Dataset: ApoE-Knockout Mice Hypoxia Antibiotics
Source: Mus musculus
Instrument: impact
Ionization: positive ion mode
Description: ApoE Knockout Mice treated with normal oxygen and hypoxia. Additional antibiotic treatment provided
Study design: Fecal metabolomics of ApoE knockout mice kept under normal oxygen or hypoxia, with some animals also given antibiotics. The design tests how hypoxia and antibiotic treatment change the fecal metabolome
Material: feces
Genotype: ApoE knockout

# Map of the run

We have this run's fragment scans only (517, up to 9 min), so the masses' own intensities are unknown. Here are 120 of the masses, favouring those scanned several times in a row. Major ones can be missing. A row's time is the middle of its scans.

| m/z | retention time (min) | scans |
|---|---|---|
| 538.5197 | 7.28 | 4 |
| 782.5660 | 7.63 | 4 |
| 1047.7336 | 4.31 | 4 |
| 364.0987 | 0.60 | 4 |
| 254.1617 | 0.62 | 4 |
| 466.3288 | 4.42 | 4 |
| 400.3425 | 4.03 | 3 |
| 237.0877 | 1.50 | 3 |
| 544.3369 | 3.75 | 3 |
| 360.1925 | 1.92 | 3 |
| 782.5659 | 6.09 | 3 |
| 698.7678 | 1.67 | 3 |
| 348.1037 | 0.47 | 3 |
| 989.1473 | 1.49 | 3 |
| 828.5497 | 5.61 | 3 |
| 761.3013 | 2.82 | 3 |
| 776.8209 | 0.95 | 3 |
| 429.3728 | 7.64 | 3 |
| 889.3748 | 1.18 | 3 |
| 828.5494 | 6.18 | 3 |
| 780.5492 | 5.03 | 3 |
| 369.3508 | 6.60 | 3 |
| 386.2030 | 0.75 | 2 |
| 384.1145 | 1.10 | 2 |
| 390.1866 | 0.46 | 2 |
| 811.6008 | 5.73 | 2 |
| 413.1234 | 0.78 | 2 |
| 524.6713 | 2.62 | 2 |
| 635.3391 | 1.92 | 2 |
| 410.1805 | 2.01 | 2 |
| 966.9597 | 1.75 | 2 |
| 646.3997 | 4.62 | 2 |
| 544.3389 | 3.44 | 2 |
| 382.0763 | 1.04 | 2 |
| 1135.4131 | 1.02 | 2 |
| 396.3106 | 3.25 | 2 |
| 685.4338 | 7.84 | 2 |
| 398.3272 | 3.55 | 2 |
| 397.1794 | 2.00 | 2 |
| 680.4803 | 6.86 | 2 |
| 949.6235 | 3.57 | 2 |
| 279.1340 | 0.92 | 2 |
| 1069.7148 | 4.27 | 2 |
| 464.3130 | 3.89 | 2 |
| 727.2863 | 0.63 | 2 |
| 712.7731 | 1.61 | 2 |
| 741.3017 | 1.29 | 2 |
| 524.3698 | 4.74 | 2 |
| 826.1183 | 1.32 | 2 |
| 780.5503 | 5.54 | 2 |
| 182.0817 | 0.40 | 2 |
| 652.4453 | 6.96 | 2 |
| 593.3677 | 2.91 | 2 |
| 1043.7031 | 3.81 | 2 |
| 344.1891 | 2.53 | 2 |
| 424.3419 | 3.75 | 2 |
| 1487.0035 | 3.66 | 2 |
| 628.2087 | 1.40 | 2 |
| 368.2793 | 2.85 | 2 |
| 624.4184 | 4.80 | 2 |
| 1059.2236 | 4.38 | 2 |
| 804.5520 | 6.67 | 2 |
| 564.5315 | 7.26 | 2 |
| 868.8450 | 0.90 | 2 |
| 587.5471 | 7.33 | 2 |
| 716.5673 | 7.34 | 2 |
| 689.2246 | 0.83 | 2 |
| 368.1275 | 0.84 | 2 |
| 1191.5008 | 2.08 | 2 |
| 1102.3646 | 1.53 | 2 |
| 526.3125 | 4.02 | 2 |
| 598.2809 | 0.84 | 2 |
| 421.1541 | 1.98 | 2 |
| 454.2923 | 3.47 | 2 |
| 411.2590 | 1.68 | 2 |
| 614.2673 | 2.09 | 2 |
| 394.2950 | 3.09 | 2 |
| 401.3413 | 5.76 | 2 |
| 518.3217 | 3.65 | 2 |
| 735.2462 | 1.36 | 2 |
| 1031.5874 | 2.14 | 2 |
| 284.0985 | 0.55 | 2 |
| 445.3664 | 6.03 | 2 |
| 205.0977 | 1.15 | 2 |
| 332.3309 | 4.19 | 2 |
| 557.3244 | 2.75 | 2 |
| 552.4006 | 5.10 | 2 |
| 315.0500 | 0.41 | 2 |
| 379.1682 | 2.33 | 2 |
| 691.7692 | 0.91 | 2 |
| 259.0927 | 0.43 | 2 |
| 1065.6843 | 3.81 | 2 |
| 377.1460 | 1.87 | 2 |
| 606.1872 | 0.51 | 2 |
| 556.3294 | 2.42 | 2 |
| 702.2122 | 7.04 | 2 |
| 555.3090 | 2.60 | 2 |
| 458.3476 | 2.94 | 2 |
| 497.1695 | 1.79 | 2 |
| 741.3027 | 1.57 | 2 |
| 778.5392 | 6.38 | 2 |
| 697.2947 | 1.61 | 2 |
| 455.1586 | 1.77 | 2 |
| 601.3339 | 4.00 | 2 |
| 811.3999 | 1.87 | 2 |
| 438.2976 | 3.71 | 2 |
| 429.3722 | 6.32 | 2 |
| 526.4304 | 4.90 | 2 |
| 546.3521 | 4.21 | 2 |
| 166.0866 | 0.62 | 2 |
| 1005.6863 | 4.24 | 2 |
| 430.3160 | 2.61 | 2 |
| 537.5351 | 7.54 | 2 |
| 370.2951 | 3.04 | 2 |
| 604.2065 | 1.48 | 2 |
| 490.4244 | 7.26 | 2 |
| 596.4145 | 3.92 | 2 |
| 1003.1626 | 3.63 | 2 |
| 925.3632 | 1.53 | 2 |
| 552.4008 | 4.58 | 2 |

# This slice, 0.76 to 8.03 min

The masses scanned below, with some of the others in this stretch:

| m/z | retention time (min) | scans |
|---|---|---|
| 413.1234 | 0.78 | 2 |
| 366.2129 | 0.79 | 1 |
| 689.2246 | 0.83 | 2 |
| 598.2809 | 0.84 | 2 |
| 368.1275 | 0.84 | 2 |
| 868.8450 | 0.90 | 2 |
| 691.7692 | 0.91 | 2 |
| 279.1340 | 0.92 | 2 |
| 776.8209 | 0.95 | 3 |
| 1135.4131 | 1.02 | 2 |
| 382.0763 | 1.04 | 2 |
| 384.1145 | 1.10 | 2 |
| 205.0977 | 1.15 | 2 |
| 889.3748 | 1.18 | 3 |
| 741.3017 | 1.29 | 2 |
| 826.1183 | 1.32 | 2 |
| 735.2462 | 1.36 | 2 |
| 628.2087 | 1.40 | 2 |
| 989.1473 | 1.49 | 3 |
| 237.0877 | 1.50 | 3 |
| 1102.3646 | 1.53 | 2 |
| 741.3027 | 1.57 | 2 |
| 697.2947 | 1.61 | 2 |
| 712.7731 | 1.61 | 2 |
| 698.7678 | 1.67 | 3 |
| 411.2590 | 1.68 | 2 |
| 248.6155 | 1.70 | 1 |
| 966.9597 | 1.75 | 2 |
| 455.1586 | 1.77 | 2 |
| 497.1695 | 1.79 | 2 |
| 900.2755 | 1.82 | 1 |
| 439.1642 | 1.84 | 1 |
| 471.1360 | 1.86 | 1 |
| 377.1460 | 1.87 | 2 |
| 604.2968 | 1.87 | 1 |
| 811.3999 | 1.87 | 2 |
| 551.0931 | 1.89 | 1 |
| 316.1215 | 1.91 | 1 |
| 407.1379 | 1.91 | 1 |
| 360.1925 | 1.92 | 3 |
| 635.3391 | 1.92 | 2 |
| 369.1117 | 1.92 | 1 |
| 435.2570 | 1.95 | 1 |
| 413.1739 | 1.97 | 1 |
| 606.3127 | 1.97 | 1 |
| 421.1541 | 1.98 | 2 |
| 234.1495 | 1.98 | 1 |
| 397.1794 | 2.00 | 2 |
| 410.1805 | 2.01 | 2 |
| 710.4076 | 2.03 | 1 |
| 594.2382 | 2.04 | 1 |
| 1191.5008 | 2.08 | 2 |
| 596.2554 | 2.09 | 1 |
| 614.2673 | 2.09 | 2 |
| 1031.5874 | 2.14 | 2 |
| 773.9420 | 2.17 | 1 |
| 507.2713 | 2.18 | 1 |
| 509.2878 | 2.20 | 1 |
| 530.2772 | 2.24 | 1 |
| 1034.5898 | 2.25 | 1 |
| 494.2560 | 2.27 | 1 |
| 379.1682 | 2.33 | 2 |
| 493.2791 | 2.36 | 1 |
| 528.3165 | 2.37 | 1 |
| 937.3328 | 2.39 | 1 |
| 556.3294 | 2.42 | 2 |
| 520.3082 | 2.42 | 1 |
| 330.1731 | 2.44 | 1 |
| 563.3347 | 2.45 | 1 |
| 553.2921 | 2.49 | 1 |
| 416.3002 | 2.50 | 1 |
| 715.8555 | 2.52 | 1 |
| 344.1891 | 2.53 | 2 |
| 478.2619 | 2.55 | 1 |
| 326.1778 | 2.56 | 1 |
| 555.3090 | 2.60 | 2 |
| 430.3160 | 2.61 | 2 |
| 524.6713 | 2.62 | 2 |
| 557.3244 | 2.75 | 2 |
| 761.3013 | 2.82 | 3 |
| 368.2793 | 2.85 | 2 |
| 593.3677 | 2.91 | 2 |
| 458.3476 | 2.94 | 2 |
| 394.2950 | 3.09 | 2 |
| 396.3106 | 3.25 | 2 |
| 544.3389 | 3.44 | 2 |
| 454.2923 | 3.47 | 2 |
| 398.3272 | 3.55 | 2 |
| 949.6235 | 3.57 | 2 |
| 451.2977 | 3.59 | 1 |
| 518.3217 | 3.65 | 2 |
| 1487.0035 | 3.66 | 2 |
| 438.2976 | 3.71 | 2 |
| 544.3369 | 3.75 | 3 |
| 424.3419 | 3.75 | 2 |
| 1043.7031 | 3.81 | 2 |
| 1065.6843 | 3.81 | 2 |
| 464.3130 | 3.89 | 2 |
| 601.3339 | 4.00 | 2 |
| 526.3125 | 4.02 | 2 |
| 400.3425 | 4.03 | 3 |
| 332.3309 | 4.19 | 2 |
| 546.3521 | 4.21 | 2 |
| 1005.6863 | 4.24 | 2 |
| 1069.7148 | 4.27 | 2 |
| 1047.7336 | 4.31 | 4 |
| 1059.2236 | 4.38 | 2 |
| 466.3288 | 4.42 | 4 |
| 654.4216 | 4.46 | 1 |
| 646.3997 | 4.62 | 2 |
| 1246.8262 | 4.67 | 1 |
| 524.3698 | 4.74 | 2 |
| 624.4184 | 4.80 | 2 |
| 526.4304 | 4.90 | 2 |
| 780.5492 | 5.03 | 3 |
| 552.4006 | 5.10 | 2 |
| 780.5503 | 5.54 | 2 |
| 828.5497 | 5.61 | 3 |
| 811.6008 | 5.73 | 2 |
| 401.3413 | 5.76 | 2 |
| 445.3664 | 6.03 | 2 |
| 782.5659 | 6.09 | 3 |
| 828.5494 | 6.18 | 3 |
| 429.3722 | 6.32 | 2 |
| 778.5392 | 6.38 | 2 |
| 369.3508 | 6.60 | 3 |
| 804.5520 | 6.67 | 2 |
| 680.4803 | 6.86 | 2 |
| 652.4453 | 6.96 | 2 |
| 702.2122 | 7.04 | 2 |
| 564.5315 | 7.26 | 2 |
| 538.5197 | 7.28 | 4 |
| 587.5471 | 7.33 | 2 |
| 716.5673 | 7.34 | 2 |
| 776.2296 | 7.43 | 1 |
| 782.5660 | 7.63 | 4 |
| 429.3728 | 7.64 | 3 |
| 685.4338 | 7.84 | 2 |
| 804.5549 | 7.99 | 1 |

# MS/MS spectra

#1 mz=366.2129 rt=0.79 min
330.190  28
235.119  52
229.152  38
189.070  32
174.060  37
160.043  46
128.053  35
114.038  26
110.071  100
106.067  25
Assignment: Composition C17H28N5O4+; not identified further. This scan alone may not settle the call.

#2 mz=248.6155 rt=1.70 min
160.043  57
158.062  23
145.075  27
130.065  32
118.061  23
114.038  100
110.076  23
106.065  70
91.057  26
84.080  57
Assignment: Unassigned.

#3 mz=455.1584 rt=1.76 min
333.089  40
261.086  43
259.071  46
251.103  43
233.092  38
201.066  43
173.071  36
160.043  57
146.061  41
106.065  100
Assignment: C19H27N4O7S+; most likely C19H26N4O7S as [M+H]+. No structure assigned.
Assigned peaks: 106.065 = C7H8N+; 146.061 = C9H8NO+; 160.043 = C6H10NO2S+; 173.071 = C10H9N2O+; 233.092 = C12H13N2O3+; 251.103 = C12H15N2O4+
Possible structures for C19H26N4O7S [M+H]+ (probability): CC1(C)SC(C(NC(=O)C(N)c2ccccc2)C(=O)NC(CO)C(=O)O)NC1C(=O)O (in silico), p=15%; not listed, p=85%

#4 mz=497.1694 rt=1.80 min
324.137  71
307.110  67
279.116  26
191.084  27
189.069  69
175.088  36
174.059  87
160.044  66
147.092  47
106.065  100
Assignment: Probably not a sample metabolite as such: calcium adduct ion, CaC17H35N3O9S+.

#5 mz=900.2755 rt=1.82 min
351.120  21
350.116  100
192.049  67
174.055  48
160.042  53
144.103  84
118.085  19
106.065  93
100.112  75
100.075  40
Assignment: Fragments with one fitting formula: 144.103 C7H14NO2+, 106.065 C7H8N+, 100.112 C6H14N+.

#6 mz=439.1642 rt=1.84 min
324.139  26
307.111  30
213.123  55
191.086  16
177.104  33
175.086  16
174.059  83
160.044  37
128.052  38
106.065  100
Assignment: C19H27N4O6S+; most likely C19H26N4O6S as [M+H]+. No structure assigned. Likely class: Carboxylic acids and derivatives. This scan alone may not settle the call.
Assigned peaks: 106.065 = C7H8N+; 128.052 = C6H10NS+; 160.044 = C6H10NO2S+; 174.059 = C7H12NO2S+; 175.086 = C10H11N2O+; 213.123 = C10H17N2O3+; 307.111 = C15H19N2O3S+ (loss of C4H8N2O3); 324.139 = C15H22N3O3S+ (loss of C4H5NO3)

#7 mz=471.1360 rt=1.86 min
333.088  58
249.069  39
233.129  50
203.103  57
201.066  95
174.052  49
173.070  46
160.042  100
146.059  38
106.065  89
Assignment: Ion formula probably C19H27N4O6S2+.
Assigned peaks: 106.065 = C7H8N+; 146.059 = C7H6N4+•; 160.042 = C6H10NO2S+; 174.052 = C5H8N3O4+; 203.103 = C8H15N2O4+; 233.129 = C13H17N2O2+; 249.069 = C12H13N2O2S+; 333.088 = C11H17N4O6S+ (loss of C8H10S)
Possible structures for C19H26N4O6S2 [M+H]+ (probability): CC1(C)SC(C(NC(=O)C(N)c2ccccc2)C(=O)NC(CS)C(=O)O)NC1C(=O)O (in silico), p=17%; not listed, p=83%

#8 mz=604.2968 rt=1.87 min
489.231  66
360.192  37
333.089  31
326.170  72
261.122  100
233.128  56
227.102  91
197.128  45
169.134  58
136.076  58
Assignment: [M+H]+ of C29H41N5O9; probably beta-casochemotide-1, CC(C)C(NC(=O)C1CCCN1C(=O)C(N)Cc1ccc(O)cc1)C(=O)NC(CCC(=O)O)C(=O)N1CCCC1C(=O)O or a near isomer. Likely class: Polypeptides.
Assigned peaks: 136.076 = C8H10NO+; 169.134 = C9H17N2O+; 197.128 = C8H15N5O+•; 227.102 = C10H15N2O4+; 233.128 = C13H17N2O2+; 360.192 = C19H26N3O4+

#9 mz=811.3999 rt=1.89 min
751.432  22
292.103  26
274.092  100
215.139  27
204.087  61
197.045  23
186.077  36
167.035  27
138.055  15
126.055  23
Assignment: Fragments with one fitting formula: 138.055 C7H8NO2+, 126.055 C6H8NO2+.

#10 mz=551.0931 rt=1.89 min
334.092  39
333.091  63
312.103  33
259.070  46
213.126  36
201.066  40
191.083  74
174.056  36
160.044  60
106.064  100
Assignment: Not annotated.

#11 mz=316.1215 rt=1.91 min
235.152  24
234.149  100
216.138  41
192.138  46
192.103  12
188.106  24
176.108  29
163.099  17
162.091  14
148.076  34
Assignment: Not annotated.

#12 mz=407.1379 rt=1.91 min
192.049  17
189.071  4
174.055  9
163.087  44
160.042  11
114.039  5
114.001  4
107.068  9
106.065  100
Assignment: [M+H]+ of C18H22N4O5S; a weak lead is CNC(=O)NC(C(=O)NC1C(=O)N2C1SC(C)(C)C2C(=O)O)c1ccccc1 or something close to it. Likely class: Peptidomimetics.
Assigned peaks: 106.065 = C7H8N+; 114.001 = C4H4NOS+; 160.042 = C6H10NO2S+; 163.087 = C9H11N2O+; 174.055 = C10H8NO2+; 189.071 = C15H9+; 192.049 = C10H10NOS+

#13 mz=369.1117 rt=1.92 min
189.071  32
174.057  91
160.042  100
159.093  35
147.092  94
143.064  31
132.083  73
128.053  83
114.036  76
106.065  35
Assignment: [M+H]+ of C16H20N2O6S; best candidate, uncertain: CC1(C)SC(C(NC(=O)C(O)c2ccccc2)C(=O)O)NC1C(=O)O.
Assigned peaks: 106.065 = C7H8N+; 128.053 = C6H10NS+; 143.064 = C6H11N2S+; 147.092 = C9H11N2+; 160.042 = C6H10NO2S+
Possible structures for C16H20N2O6S [M+H]+ (probability): CC1(C)SC(C(NC(=O)C(O)c2ccccc2)C(=O)O)NC1C(=O)O, p=59%; Penicilloic V Acid, CC1(C)SC(C(NC(=O)COc2ccccc2)C(=O)O)NC1C(=O)O, p=3%; not listed, p=38%

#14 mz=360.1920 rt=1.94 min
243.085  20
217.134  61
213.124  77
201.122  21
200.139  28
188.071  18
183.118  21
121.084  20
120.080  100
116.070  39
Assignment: Ion formula probably C19H26N3O4+.
Assigned peaks: 120.080 = C8H10N+; 183.118 = C14H15+ (loss of C5H11N3O4); 188.071 = C11H10NO2+ (loss of C8H16N2O2); 200.139 = C9H18N3O2+ (loss of C10H8O2); 213.124 = C10H17N2O3+ (loss of C9H9NO); 217.134 = C13H17N2O+ (loss of C6H9NO3)
Possible structures for C19H25N3O4 [M+H]+ (probability): Phe-Pro-Pro, NC(Cc1ccccc1)C(=O)N1CCCC1C(=O)N1CCCC1C(=O)O, p=34%; Pro-Phe-Pro, O=C(NC(Cc1ccccc1)C(=O)N1CCCC1C(=O)O)C1CCCN1, p=11%; not listed, p=55%

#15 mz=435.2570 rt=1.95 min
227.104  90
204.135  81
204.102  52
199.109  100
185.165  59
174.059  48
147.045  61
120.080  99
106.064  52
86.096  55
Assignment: Ion formula probably C22H35N4O5+. This scan alone may not settle the call.
Assigned peaks: 120.080 = C8H10N+; 147.045 = C9H7O2+; 185.165 = C10H21N2O+; 199.109 = C9H15N2O3+; 204.102 = C12H14NO2+; 204.135 = C8H18N3O3+; 227.104 = C10H15N2O4+

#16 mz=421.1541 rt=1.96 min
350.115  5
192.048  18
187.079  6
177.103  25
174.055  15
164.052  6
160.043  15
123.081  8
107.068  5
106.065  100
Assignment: [M+H]+ of C19H24N4O5S; a weak lead is CC(N)C(=O)NC(C(=O)NC1C(=O)N2C1SC(C)(C)C2C(=O)O)c1ccccc1 or something close to it. Likely class: Peptidomimetics.
Assigned peaks: 106.065 = C7H8N+; 123.081 = C8H11O+; 160.043 = C6H10NO2S+; 164.052 = C9H10NS+; 174.055 = C10H8NO2+; 177.103 = C10H13N2O+; 187.079 = C9H15O2S+; 192.048 = C10H10NOS+

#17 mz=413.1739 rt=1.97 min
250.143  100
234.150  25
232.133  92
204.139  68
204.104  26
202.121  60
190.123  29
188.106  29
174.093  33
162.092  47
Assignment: Ion formula probably C19H29N2O6S+. This scan alone may not settle the call.
Assigned peaks: 162.092 = C10H12NO+; 190.123 = C12H16NO+; 204.139 = C13H18NO+; 232.133 = C14H18NO2+ (loss of C5H11NO4S); 234.150 = C14H20NO2+ (loss of C5H9NO4S)

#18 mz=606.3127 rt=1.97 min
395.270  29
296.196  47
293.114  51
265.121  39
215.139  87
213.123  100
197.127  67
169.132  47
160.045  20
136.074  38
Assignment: Ion formula probably C29H44N5O9+.
Assigned peaks: 197.127 = C8H15N5O+•; 213.123 = C10H17N2O3+; 215.139 = C10H19N2O3+; 265.121 = C16H15N3O+•; 293.114 = C14H17N2O5+; 296.196 = C15H26N3O3+; 395.270 = C25H35N2O2+

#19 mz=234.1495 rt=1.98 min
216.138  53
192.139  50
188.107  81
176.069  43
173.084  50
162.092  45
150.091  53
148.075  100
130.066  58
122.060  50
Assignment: Composition C14H20NO2+; not identified further.
Assigned peaks: 122.060 = C7H8NO+ (loss of C7H12O); 130.066 = C9H8N+ (loss of C5H12O2); 150.091 = C9H12NO+ (loss of C5H8O); 162.092 = C10H12NO+ (loss of C4H8O); 173.084 = C11H11NO+•; 188.107 = C12H14NO+ (loss of C2H6O); 192.139 = C12H18NO+ (loss of C2H2O); 216.138 = C14H18NO+ (loss of H2O)

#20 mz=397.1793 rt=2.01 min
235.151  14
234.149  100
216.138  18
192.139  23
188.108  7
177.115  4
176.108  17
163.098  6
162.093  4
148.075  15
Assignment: Ion formula probably C19H29N2O5S+.
Assigned peaks: 148.075 = C9H10NO+; 163.098 = C7H15O4+; 176.108 = C11H14NO+; 188.108 = C12H14NO+; 192.139 = C12H18NO+; 216.138 = C14H18NO+ (loss of C5H11NO4S); 234.149 = C14H20NO2+ (loss of C5H9NO3S)

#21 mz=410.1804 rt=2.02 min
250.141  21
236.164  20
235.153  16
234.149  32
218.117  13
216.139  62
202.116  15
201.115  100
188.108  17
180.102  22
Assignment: Ion formula probably C20H28NO8+. This scan alone may not settle the call.
Assigned peaks: 180.102 = C10H14NO2+; 188.108 = C12H14NO+; 201.115 = C13H15NO+•; 216.139 = C14H18NO+ (loss of C6H10O7); 234.149 = C14H20NO2+ (loss of C6H8O6); 236.164 = C14H22NO2+ (loss of C6H6O6)

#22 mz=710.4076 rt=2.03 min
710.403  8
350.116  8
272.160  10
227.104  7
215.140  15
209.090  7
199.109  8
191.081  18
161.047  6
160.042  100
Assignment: C33H56N7O10+; most likely C33H55N7O10 as [M+H]+. No structure assigned. Much of the strong signal is not assigned to this ion.

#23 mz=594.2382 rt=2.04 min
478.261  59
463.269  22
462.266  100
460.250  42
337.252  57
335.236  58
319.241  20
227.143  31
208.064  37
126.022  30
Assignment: Ion formula probably C26H44NO10S2+. Likely class: Steroids and steroid derivatives.
Assigned peaks: 126.022 = C2H8NO3S+; 208.064 = C7H14NO4S+; 227.143 = C16H19O+; 335.236 = C24H31O+; 337.252 = C24H33O+; 460.250 = C23H40O7S+•

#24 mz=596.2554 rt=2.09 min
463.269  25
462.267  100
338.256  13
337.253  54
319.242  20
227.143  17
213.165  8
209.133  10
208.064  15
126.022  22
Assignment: [M+H]+ of C26H45NO10S2; a weak lead is 3-Sulfocholyltaurine, CC(CCC(=O)NCCS(=O)(=O)O)C1CCC2C3C(O)CC4CC(OS(=O)(=O)O)CCC4(C)C3CC(O)C12C or something close to it. Likely class: Steroids and steroid derivatives.
Assigned peaks: 126.022 = C2H8NO3S+; 208.064 = C7H14NO4S+; 209.133 = C16H17+; 213.165 = C16H21+; 227.143 = C16H19O+; 319.242 = C24H31+; 337.253 = C24H33O+
Possible structures for C26H45NO10S2 [M+H]+ (probability): 3-Sulfocholyltaurine, CC(CCC(=O)NCCS(=O)(=O)O)C1CCC2C3C(O)CC4CC(OS(=O)(=O)O)CCC4(C)C3CC(O)C12C, p=40%; CC(CCC(=O)NCCS(=O)(=O)O)C1CCC2C3C(OS(=O)(=O)O)CC4CC(O)CCC4(C)C3CC(O)C12C, p=13%; CC(CCC(=O)NCCS(=O)(=O)O)C1CCC2C3C(OS(=O)(=O)O)C(O)C4CC(O)CCC4(C)C3CCC12C, p=6%; not listed, p=41%

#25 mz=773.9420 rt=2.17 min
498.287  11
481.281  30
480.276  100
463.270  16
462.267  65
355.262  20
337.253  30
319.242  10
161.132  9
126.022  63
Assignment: Fragments with one fitting formula: 161.132 C12H17+.

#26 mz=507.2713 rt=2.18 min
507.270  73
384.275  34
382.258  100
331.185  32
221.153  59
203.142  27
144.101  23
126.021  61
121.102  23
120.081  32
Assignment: Fragments with one fitting formula: 121.102 C9H13+, 120.081 C8H10N+.

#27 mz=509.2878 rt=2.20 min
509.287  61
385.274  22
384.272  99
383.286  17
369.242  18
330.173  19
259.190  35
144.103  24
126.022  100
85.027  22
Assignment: C23H45N2O8S+; most likely C23H44N2O8S as [M+H]+. No structure assigned.
Assigned peaks: 126.022 = C2H8NO3S+; 144.103 = C7H14NO2+; 259.190 = C14H27O4+; 330.173 = C16H28NO4S+ (loss of C7H17NO4); 369.242 = C16H37N2O5S+ (loss of C7H8O3); 509.287 = C23H45N2O8S+ (precursor)
Possible structures for C23H44N2O8S [M+H]+ (probability): C[N+](C)(C)CC(CC(=O)[O-])OC(=O)CCCCCCCCCCCCC(=O)NCCS(=O)(=O)O (in silico), p=22%; not listed, p=78%

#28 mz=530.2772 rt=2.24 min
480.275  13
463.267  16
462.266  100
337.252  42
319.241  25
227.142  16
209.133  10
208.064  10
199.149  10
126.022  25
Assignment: Ion formula probably C26H44NO8S+. Another ion of the same compound would help confirm this.
Assigned peaks: 126.022 = C2H8NO3S+; 199.149 = C15H19+; 208.064 = C7H14NO4S+; 209.133 = C16H17+; 319.241 = C24H31+; 337.252 = C24H33O+

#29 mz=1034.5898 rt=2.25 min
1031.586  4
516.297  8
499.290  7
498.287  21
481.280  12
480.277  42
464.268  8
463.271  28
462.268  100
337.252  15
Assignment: C46H92N5O16S2+; most likely C23H44N2O8S as [2M+NH4]+. No structure assigned. Another ion of the same compound would help confirm this.

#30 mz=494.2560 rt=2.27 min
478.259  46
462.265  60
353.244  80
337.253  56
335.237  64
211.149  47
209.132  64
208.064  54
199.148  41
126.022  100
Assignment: Ion formula probably C26H40NO6S+. Another ion of the same compound would help confirm this.
Assigned peaks: 126.022 = C2H8NO3S+; 199.148 = C15H19+; 208.064 = C7H14NO4S+; 209.132 = C16H17+; 211.149 = C16H19+; 335.237 = C24H31O+; 337.253 = C24H33O+ (loss of C2H7NO5S)

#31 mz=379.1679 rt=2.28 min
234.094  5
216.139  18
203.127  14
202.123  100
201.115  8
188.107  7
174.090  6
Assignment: C19H27N2O4S+; most likely C19H26N2O4S as [M+H]+. No structure assigned. This scan alone may not settle the call.
Assigned peaks: 188.107 = C12H14NO+ (loss of C7H13NO3S); 202.123 = C13H16NO+ (loss of C6H11NO3S); 216.139 = C14H18NO+ (loss of C5H9NO3S); 234.094 = C13H16NOS+ (loss of C6H11NO3)

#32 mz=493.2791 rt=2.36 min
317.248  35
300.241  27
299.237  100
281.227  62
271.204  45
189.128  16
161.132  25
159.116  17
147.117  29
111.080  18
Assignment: Ion formula probably C27H41O8+. Likely class: Steroids and steroid derivatives.
Assigned peaks: 111.080 = C7H11O+; 147.117 = C11H15+; 161.132 = C12H17+; 189.128 = C13H17O+; 281.227 = C21H29+; 299.237 = C21H31O+ (loss of C6H10O7); 317.248 = C21H33O2+ (loss of C6H8O6)
Possible structures (probability): CC(=O)C1CCC2C3CC=C4CC(OC5OC(C(=O)O)C(O)C(O)C5O)CCC4(C)C3CCC12C as [M+H]+ (in silico), p=9%; 17alpha-hydroxypregnanolone glucuronide, CC(=O)C1(O)CCC2C3CCC4CC(OC5OC(C(=O)O)C(O)C(O)C5O)CCC4(C)C3CCC21C as [M+H-H2O]+, p=3%; not listed, p=88%

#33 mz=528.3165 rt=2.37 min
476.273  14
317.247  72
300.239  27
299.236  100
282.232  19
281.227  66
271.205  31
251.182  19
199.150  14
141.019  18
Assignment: Ion formula probably C27H46NO9+. This scan alone may not settle the call.

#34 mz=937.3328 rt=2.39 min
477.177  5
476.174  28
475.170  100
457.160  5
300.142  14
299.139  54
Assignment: [M+H]+ of C45H52N4O18; a weak lead is Bilirubin diglucuronide, C=CC1=C(C)C(=Cc2[nH]c(Cc3[nH]c(C=C4NC(=O)C(C)=C4C=C)c(C)c3CCC(=O)OC3OC(C(=O)O)C(O)C(O)C3O)c(CCC(=O)OC3OC(C(=O)O)C(O)C(O)C3O)c2C)NC1=O or something close to it. Likely class: Tetrapyrroles and derivatives.
Assigned peaks: 299.139 = C17H19N2O3+
Possible structures for C45H52N4O18 [M+H]+ (probability): Bilirubin diglucuronide, C=CC1=C(C)C(=Cc2[nH]c(Cc3[nH]c(C=C4NC(=O)C(C)=C4C=C)c(C)c3CCC(=O)OC3OC(C(=O)O)C(O)C(O)C3O)c(CCC(=O)OC3OC(C(=O)O)C(O)C(O)C3O)c2C)NC1=O, p=30%; C=CC1=C(C)C(OC(=O)C2OC(O)C(O)C(O)C2O)=NC1=Cc1[nH]c(Cc2[nH]c(C=C3N=C(OC(=O)C4OC(O)C(O)C(O)C4O)C(C=C)=C3C)c(C)c2CCC(=O)O)c(CCC(=O)O)c1C, p=4%; not listed, p=66%

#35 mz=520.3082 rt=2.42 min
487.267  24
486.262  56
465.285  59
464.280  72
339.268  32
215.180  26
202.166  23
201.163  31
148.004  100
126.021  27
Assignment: No confident match or formula.

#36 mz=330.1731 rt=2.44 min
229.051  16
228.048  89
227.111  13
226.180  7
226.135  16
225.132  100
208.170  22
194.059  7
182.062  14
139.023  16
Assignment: Ion formula probably C16H28NO4S+. This scan alone may not settle the call.
Assigned peaks: 208.170 = C13H22NO+ (loss of C3H6O3S); 225.132 = C13H21OS+ (loss of C3H7NO3); 226.180 = C13H24NO2+ (loss of C3H4O2S); 227.111 = C12H19O2S+ (loss of C4H9NO2)

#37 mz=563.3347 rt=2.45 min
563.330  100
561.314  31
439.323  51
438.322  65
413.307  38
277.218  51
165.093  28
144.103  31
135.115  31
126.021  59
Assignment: Fragments with one fitting formula: 144.103 C7H14NO2+.

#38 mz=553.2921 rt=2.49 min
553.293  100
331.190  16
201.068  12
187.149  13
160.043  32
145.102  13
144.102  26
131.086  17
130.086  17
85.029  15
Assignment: Fragments with one fitting formula: 145.102 C11H13+, 131.086 C10H11+, 85.029 C4H5O2+.

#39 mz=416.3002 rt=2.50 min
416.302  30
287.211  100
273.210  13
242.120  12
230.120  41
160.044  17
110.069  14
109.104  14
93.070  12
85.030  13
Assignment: Ion formula probably C22H42NO6+. This scan alone may not settle the call.

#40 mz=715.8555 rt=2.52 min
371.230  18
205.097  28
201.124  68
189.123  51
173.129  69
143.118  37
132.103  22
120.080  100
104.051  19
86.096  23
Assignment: Fragments with one fitting formula: 132.103 C6H14NO2+, 120.080 C8H10N+, 86.096 C5H12N+.

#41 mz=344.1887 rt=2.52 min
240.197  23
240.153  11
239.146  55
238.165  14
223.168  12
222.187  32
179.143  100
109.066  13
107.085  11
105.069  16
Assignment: Ion formula probably C17H30NO4S+.
Assigned peaks: 105.069 = C8H9+; 107.085 = C8H11+; 109.066 = C7H9O+; 179.143 = C12H19O+ (loss of C5H11NO3S); 222.187 = C14H24NO+ (loss of C3H6O3S); 239.146 = C14H23OS+ (loss of C3H7NO3); 240.197 = C14H26NO2+ (loss of C3H4O2S)
Possible structures for C17H29NO4S [M+H]+ (probability): CCC12CC3CC(O)(C1)CC(C(=O)NCCS(=O)(=O)CC)(C3)C2, p=21%; CC1(C)C2CC(CC=CCCCC(=O)O)C(NS(C)(=O)=O)C1C2, p=5%; not listed, p=74%

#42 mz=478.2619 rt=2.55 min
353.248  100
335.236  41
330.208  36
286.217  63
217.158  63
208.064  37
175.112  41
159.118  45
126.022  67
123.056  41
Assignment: C26H40NO5S+; most likely C26H39NO5S as [M+H]+. No structure assigned. Likely class: Steroids and steroid derivatives.
Assigned peaks: 126.022 = C2H8NO3S+; 159.118 = C12H15+; 175.112 = C12H15O+; 208.064 = C7H14NO4S+; 217.158 = C15H21O+; 286.217 = C19H28NO+ (loss of C7H12O4S); 330.208 = C20H28NO3+ (loss of C6H12O2S); 335.236 = C24H31O+; 353.248 = C24H33O2+ (loss of C2H7NO3S)
Possible structures for C26H39NO5S [M+H]+ (probability): CC(CCC(=O)NCCS(=O)(=O)O)C1CCC2C3C=CC4=CC(=O)CCC4(C)C3CCC12C (in silico), p=16%; not listed, p=84%

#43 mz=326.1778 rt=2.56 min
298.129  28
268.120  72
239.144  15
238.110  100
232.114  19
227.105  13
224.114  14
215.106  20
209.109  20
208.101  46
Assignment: Ion formula probably C17H28NO3S+. Another ion of the same compound would help confirm this. Much of the strong signal is not assigned to this ion.

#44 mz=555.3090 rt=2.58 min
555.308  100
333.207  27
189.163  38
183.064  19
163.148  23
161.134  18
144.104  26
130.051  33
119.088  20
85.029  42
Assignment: Ion formula probably C28H47N2O7S+. This scan alone may not settle the call.

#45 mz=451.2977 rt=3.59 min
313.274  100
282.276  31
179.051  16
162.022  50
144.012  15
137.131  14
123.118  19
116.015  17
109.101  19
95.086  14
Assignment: Ion formula probably C25H43N2O3S+.
Assigned peaks: 95.086 = C7H11+; 109.101 = C8H13+; 144.012 = C5H6NO2S+; 162.022 = C5H8NO3S+; 313.274 = C19H37O3+ (loss of C6H6N2S)
Possible structures for C25H42N2O3S [M+H]+ (probability): S-[(2E,6E,10E)-geranylgeranyl]-cysteinylglycine, CC(C)=CCCC(C)=CCCC(C)=CCCC(C)=CCSCC(N)C(=O)NCC(=O)O, p=15%; not listed, p=85%

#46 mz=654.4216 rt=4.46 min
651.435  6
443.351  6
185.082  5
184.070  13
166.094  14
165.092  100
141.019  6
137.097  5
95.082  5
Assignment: Ion formula probably C35H60NO10+. Likely class: Prenol lipids.
Assigned peaks: 137.097 = C9H13O+; 141.019 = C6H5O4+; 165.092 = C10H13O2+; 443.351 = C29H47O3+

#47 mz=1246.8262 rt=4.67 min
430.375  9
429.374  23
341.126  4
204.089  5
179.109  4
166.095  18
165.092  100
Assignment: Ion formula probably C70H117O18+. The selected precursor is its M+1 isotope peak.

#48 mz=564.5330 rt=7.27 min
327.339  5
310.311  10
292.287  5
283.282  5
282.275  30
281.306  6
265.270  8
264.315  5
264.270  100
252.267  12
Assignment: C36H70NO3+; most likely C36H69NO3 as [M+H]+. No structure assigned. This scan alone may not settle the call.
Assigned peaks: 264.270 = C18H34N+; 310.311 = C20H40NO+

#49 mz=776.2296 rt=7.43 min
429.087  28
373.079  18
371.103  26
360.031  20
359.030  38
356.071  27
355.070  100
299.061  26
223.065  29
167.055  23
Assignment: Likely siloxane background ion.

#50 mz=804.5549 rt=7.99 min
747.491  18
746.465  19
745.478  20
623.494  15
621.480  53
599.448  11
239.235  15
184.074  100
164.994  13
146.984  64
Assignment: Probably PC 38:7, C46H78NO8P, as [M+H]+.
Assigned peaks: 146.984 = C4H4O4P+; 164.994 = C4H6O5P+; 184.074 = C5H15NO4P+; 599.448 = C37H62NO3P+•

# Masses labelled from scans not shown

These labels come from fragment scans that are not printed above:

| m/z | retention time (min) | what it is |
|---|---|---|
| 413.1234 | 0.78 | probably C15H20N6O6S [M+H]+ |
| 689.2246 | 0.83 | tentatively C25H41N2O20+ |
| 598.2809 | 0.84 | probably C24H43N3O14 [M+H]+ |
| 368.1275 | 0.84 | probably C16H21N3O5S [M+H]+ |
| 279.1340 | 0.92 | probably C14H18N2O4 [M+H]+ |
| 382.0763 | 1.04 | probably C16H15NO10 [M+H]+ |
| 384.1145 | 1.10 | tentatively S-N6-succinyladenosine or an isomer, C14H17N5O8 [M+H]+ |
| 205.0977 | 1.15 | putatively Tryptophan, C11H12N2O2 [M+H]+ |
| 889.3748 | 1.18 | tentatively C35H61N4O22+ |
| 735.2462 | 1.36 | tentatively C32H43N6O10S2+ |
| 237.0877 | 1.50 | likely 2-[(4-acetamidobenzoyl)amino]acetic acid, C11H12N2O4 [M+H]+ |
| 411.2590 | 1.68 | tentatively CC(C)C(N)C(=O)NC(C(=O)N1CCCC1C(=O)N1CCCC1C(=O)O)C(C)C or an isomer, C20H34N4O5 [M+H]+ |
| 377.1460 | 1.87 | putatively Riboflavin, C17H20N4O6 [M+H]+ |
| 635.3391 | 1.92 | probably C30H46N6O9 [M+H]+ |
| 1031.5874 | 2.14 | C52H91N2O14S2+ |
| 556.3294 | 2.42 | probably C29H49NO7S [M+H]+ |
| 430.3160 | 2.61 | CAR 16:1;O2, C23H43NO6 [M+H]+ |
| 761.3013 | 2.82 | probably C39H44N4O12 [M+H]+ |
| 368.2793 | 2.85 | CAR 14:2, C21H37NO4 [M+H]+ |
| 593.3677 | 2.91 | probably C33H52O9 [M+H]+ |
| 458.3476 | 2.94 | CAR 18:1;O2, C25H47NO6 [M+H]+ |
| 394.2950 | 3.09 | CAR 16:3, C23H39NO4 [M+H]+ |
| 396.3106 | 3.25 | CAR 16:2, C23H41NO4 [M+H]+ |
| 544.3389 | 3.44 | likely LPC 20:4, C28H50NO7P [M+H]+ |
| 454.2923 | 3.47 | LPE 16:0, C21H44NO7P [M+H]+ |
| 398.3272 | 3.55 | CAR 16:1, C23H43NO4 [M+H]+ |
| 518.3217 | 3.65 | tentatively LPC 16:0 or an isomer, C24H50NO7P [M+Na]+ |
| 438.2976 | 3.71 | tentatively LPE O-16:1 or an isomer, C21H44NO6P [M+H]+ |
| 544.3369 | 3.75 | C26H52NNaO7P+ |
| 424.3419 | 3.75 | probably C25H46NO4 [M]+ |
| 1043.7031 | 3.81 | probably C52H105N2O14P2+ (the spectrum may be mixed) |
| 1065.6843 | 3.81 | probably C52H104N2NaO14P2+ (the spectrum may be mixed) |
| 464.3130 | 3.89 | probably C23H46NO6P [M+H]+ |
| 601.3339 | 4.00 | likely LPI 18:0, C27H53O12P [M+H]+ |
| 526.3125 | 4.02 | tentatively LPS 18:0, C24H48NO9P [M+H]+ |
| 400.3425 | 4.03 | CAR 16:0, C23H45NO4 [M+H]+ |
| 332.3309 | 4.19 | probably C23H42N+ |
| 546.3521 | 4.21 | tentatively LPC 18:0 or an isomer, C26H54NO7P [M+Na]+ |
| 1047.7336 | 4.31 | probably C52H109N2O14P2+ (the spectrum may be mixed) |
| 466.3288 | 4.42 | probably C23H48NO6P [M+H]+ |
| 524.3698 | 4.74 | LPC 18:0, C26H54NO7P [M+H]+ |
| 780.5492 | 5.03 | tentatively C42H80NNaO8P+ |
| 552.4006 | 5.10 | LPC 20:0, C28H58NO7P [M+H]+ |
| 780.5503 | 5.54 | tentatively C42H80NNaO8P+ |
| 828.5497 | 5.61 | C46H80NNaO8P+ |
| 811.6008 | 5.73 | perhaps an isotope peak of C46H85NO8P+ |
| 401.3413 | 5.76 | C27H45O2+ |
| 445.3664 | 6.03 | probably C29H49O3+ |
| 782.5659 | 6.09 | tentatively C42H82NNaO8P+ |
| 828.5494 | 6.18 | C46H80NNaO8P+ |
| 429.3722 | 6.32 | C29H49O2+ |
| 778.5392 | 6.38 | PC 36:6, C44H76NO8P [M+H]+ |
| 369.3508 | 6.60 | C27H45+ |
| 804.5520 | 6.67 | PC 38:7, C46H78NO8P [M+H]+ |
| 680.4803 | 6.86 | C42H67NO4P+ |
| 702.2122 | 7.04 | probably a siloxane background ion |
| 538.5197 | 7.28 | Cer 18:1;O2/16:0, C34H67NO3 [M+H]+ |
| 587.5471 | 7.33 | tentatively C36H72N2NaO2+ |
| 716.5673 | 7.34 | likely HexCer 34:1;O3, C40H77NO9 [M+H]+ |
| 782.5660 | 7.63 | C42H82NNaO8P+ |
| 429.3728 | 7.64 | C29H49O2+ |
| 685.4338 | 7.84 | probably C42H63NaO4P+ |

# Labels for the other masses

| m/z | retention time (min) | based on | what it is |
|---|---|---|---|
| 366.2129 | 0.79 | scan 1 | probably C17H28N5O4+ |
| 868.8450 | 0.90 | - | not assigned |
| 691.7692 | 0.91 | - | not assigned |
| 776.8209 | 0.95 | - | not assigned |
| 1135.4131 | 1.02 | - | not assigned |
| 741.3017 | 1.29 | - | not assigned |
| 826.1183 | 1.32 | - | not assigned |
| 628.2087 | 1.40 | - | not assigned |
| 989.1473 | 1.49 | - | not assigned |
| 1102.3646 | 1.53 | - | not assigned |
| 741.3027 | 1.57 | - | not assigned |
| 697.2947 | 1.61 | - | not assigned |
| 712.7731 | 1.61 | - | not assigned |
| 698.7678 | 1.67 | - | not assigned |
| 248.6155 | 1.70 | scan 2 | not assigned |
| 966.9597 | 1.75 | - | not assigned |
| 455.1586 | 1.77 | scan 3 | probably C19H26N4O7S [M+H]+ |
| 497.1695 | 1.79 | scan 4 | probably a calcium adduct ion |
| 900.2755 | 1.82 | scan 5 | not assigned |
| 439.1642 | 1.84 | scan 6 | probably C19H26N4O6S [M+H]+ |
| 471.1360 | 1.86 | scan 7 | tentatively C19H27N4O6S2+ |
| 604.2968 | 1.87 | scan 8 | likely beta-casochemotide-1 or an isomer, C29H41N5O9 [M+H]+ |
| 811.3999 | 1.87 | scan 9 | not assigned |
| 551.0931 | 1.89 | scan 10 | not assigned |
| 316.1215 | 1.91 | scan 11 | not assigned |
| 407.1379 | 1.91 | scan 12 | tentatively CNC(=O)NC(C(=O)NC1C(=O)N2C1SC(C)(C)C2C(=O)O)c1ccccc1 or an isomer, C18H22N4O5S [M+H]+ |
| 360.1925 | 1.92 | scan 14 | tentatively C19H26N3O4+ |
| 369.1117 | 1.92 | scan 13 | tentatively CC1(C)SC(C(NC(=O)C(O)c2ccccc2)C(=O)O)NC1C(=O)O, C16H20N2O6S [M+H]+ |
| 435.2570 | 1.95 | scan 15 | tentatively C22H35N4O5+ |
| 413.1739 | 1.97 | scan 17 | tentatively C19H29N2O6S+ |
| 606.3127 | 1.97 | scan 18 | tentatively C29H44N5O9+ |
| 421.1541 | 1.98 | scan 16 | tentatively CC(N)C(=O)NC(C(=O)NC1C(=O)N2C1SC(C)(C)C2C(=O)O)c1ccccc1 or an isomer, C19H24N4O5S [M+H]+ |
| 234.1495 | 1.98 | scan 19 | C14H20NO2+ |
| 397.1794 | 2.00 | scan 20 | tentatively C19H29N2O5S+ |
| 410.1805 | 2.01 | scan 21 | tentatively C20H28NO8+ |
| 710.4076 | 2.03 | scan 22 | probably C33H55N7O10 [M+H]+ (the spectrum may be mixed) |
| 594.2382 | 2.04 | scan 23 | tentatively C26H44NO10S2+ |
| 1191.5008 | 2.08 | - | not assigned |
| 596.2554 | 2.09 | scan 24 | tentatively 3-Sulfocholyltaurine or an isomer, C26H45NO10S2 [M+H]+ |
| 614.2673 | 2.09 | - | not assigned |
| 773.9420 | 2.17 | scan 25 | not assigned |
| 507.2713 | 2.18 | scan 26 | not assigned |
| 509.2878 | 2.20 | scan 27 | probably C23H44N2O8S [M+H]+ |
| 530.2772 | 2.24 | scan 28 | tentatively C26H44NO8S+ |
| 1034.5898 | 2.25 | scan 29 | probably C23H44N2O8S [2M+NH4]+ |
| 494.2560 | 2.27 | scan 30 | tentatively C26H40NO6S+ |
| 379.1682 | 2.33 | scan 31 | probably C19H26N2O4S [M+H]+ |
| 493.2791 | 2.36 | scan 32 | tentatively C27H41O8+ |
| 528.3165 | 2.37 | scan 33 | tentatively C27H46NO9+ |
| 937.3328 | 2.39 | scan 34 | tentatively Bilirubin diglucuronide or an isomer, C45H52N4O18 [M+H]+ |
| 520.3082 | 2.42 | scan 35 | not assigned |
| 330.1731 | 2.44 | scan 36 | tentatively C16H28NO4S+ |
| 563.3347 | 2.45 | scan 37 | not assigned |
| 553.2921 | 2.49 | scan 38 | not assigned |
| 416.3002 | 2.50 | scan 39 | tentatively C22H42NO6+ |
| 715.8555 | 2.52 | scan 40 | not assigned |
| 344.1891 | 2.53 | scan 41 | tentatively C17H30NO4S+ |
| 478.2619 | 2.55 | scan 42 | probably C26H39NO5S [M+H]+ |
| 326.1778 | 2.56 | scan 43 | tentatively C17H28NO3S+ (the spectrum may be mixed) |
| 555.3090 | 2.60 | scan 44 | tentatively C28H47N2O7S+ |
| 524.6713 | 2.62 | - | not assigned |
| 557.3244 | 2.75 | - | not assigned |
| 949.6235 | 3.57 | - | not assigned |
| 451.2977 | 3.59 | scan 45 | tentatively C25H43N2O3S+ |
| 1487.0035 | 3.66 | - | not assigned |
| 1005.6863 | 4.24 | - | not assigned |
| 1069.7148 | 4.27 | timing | probably [2M+Na]+ of the molecule that gives 546.3521 (tentatively LPC 18:0 or an isomer) |
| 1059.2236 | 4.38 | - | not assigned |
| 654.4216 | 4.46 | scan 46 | tentatively C35H60NO10+ |
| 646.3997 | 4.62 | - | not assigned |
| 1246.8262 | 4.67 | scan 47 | perhaps an isotope peak of C70H117O18+ |
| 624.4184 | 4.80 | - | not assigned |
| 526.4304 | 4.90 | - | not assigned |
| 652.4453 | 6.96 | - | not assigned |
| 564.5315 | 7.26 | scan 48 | probably C36H69NO3 [M+H]+ |
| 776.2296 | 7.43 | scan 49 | probably a siloxane background ion |
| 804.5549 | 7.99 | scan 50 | likely PC 38:7, C46H78NO8P [M+H]+ |

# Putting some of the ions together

- At 4.21 min, 2 masses probably come from one molecule, tentatively LPC 18:0 or an isomer (C26H54NO7P): 546.3521 [M+Na]+ and 1069.7148 [2M+Na]+.